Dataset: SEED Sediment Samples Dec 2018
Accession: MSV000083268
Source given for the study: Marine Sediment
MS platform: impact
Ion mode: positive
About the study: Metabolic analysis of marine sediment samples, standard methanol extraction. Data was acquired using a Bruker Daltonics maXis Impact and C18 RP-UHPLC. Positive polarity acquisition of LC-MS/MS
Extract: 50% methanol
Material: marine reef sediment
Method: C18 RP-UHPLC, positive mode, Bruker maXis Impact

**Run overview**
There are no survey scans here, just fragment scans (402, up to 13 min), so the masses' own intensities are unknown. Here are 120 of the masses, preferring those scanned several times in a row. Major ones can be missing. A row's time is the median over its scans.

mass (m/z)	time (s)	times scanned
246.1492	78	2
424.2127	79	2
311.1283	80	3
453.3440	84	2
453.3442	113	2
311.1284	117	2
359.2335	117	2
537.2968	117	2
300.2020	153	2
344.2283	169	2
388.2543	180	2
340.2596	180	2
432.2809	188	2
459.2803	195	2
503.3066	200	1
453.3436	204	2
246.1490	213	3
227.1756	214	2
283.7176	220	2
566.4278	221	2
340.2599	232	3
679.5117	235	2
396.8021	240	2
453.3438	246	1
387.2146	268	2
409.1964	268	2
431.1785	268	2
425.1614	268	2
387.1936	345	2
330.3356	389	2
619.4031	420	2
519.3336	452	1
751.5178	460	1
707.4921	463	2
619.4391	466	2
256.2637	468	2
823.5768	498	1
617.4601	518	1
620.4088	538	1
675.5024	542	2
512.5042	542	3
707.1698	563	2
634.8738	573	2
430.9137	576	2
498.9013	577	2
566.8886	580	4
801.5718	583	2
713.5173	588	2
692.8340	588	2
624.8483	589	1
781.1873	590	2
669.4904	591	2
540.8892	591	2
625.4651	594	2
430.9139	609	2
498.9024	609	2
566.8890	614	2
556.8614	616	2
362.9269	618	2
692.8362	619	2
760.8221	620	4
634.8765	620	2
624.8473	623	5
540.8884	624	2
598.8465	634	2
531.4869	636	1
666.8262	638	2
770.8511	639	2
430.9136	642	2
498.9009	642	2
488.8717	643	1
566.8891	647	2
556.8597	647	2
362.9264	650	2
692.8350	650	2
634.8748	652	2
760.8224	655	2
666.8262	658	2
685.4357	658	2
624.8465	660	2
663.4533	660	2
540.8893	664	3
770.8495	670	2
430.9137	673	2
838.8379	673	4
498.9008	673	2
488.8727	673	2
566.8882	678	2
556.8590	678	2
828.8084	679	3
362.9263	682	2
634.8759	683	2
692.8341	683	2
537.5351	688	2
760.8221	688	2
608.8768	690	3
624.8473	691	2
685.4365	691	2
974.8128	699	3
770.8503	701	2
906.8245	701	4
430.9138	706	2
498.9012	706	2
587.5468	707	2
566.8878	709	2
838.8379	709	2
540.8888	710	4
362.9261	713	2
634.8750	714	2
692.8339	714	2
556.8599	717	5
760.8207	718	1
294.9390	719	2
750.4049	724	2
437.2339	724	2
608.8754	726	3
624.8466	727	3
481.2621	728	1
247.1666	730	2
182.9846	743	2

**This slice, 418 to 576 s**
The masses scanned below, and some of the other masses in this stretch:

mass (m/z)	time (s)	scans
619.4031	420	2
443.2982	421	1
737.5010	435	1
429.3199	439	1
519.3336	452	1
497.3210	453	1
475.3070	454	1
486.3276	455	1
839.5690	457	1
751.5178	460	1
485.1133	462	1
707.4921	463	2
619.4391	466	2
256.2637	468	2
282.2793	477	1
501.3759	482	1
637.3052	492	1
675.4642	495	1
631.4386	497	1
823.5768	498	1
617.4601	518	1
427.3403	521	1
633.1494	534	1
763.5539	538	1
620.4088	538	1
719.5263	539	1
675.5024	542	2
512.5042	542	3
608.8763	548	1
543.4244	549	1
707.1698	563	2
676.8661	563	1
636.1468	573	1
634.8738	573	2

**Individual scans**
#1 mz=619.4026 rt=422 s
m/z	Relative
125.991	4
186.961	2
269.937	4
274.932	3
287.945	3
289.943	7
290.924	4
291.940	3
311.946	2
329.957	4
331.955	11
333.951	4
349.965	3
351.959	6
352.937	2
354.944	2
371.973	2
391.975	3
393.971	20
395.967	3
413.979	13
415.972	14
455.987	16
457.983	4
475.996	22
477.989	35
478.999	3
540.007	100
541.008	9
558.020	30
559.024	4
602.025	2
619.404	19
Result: Ion formula probably C30H60NaO11+. Some main peaks are unassigned, so the spectrum may be mixed.

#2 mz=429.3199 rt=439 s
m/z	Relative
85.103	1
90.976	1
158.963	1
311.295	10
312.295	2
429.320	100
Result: Tentative formulas, best first: C24H45O6+ 0.10. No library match.

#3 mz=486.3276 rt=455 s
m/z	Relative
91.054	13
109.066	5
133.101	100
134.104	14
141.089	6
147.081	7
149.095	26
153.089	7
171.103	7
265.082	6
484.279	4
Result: No confident formula. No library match.

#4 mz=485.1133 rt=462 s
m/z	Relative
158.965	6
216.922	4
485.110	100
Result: Ion formula probably C23H21F3N2NaO3S+. Another ion of the same compound would help confirm this. Estimated probability 0.85.

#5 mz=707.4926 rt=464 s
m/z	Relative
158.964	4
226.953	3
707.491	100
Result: Ion formula probably C35H72NaO12+. Another ion of the same compound would help confirm this.

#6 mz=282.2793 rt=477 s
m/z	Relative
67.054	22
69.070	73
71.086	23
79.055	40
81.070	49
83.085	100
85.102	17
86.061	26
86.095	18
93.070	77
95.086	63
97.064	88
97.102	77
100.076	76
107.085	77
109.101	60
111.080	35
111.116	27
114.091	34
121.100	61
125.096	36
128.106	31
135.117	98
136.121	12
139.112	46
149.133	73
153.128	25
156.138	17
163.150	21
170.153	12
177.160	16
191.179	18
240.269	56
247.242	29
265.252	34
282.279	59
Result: Tentatively the lipid FA 18:1 amide (C18H35NO, [M+H]+). Estimated probability 0.51.
Peaks: 67.054 C5H7+; 69.070 C5H9+; 71.086 C5H11+; 79.055 C6H7+; 81.070 C6H9+; 83.085 C6H11+; 85.102 C6H13+; 86.061 C4H8NO+; 93.070 C7H9+; 95.086 C7H11+; 97.064 C6H9O+; 97.102 C7H13+; 100.076 C5H10NO+; 107.085 C8H11+; 109.101 C8H13+; 111.080 C7H11O+; 111.116 C8H15+; 114.091 C6H12NO+; 125.096 C8H13O+; 128.106 C7H14NO+; 135.117 C10H15+; 139.112 C9H15O+; 149.133 C11H17+; 156.138 C9H18NO+; 170.153 C10H20NO+; 240.269 C16H34N+ (C2H2O lost); 247.242 C18H31+ (H2O + NH3 lost); 265.252 C18H33O+ (NH3 lost); 282.279 C18H36NO+ precursor

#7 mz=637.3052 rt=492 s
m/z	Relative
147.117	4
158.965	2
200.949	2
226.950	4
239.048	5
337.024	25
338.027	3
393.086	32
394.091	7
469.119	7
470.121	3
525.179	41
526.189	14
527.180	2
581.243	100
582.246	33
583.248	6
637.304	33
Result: Ion formula probably C33H51O8P2+. Estimated probability 0.58.
Peaks: 337.024 C11H15O8P2+; 393.086 C15H23O8P2+; 525.179 C25H35O8P2+; 526.189 C25H36O8P2+•; 581.243 C29H43O8P2+ (C4H8 lost); 637.304 C33H51O8P2+ precursor
Structure candidates for C33H50O8P2 [M+H]+, most likely first: 47% CC(C)(C)c1ccc(OP2(=O)OCC3(CO2)COP(=O)(Oc2ccc(C(C)(C)C)cc2C(C)(C)C)OC3)c(C(C)(C)C)c1; 53% not listed

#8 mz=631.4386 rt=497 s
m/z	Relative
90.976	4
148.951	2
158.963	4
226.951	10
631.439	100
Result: Ion formula probably C32H64NaO10+. Another ion of the same compound would help confirm this.

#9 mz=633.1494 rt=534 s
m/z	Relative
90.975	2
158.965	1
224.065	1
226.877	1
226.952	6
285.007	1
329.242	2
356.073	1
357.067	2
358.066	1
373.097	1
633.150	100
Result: Ion formula probably C33H31Cl2N4O3S+. This scan alone may not settle the call. Estimated probability 0.70.
Peaks: 224.065 C15H12S+•; 356.073 C22H14NO2S+; 358.066 C19H17ClNO2S+; 633.150 C33H31Cl2N4O3S+ precursor
Structure candidates for C33H30Cl2N4O3S [M+H]+, most likely first: 8% Cc1cc(C)c(C2C(C#N)=C(N)N(c3ccc(Cl)c([N+](=O)[O-])c3)C3=C2C(=O)CC(C)(C)C3)cc1CSc1ccc(Cl)cc1; 4% Cc1cc(CSc2ccc(Cl)cc2)c(C)c(C2C(C#N)=C(N)N(c3cc([N+](=O)[O-])ccc3Cl)C3=C2C(=O)CC(C)(C)C3)c1; 4% Cc1cc(C)c(C2C(C#N)=C(N)N(c3cc([N+](=O)[O-])ccc3Cl)C3=C2C(=O)CC(C)(C)C3)cc1CSc1ccc(Cl)cc1; 3% Cc1cc(C)c(C2C(C#N)=C(N)N(c3ccc(Cl)cc3[N+](=O)[O-])C3=C2C(=O)CC(C)(C)C3)cc1CSc1ccc(Cl)cc1; 3% Cc1cc(CSc2ccc(Cl)cc2)c(C)c(C2C(C#N)=C(N)N(c3ccc(Cl)c([N+](=O)[O-])c3)C3=C2C(=O)CC(C)(C)C3)c1; 78% not listed

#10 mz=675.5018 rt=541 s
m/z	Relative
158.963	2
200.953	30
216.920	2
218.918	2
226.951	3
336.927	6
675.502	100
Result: Reads as inorganic or metal-containing ion. Estimated probability 0.80.

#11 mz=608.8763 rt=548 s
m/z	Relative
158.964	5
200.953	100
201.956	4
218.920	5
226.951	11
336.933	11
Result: Reads as inorganic or metal-containing ion. Estimated probability 0.80.

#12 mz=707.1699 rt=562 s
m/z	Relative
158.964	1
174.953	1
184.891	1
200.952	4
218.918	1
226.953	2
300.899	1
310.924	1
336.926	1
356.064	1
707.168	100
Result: Reads as siloxane background ion. This scan alone may not settle the call. Estimated probability 0.89.

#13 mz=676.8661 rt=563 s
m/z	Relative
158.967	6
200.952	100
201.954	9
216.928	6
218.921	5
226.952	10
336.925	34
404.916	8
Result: Reads as inorganic or metal-containing ion. Estimated probability 0.80.

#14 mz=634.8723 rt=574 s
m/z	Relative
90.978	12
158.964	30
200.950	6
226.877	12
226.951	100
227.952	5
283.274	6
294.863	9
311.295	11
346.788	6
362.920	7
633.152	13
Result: Reads as salt cluster ion. Estimated probability 0.80.

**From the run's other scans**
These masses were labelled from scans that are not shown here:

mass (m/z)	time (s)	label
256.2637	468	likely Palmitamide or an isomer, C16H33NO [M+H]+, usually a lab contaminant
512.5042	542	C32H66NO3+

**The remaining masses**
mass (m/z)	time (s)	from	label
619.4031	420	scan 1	tentatively C30H60NaO11+ (the spectrum may be mixed)
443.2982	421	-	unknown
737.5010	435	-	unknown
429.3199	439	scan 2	unknown
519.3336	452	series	probably an ethoxylated polymer, one of a series with steps of C2H4O
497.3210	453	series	probably an ethoxylated polymer, one of a series with steps of C2H4O
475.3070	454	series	probably an ethoxylated polymer, one of a series with steps of C2H4O
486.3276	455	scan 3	unknown
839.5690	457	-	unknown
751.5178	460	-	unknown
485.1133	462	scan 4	tentatively C23H21F3N2NaO3S+
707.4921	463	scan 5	tentatively C35H72NaO12+
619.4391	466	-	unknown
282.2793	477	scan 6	tentatively FA 18:1 amide, C18H35NO [M+H]+, usually a lab contaminant
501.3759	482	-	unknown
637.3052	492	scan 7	tentatively C33H51O8P2+
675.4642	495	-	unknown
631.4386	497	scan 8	tentatively C32H64NaO10+
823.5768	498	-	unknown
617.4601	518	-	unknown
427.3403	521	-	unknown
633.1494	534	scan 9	tentatively C33H31Cl2N4O3S+
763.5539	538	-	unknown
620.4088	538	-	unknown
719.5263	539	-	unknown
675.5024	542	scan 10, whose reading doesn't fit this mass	unknown
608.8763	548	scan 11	probably an inorganic or metal-containing ion
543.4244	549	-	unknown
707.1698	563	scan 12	probably a siloxane background ion
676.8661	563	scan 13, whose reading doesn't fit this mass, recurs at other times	unknown (perhaps background, or a peak's tail)
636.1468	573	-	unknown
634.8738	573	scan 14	probably a salt cluster ion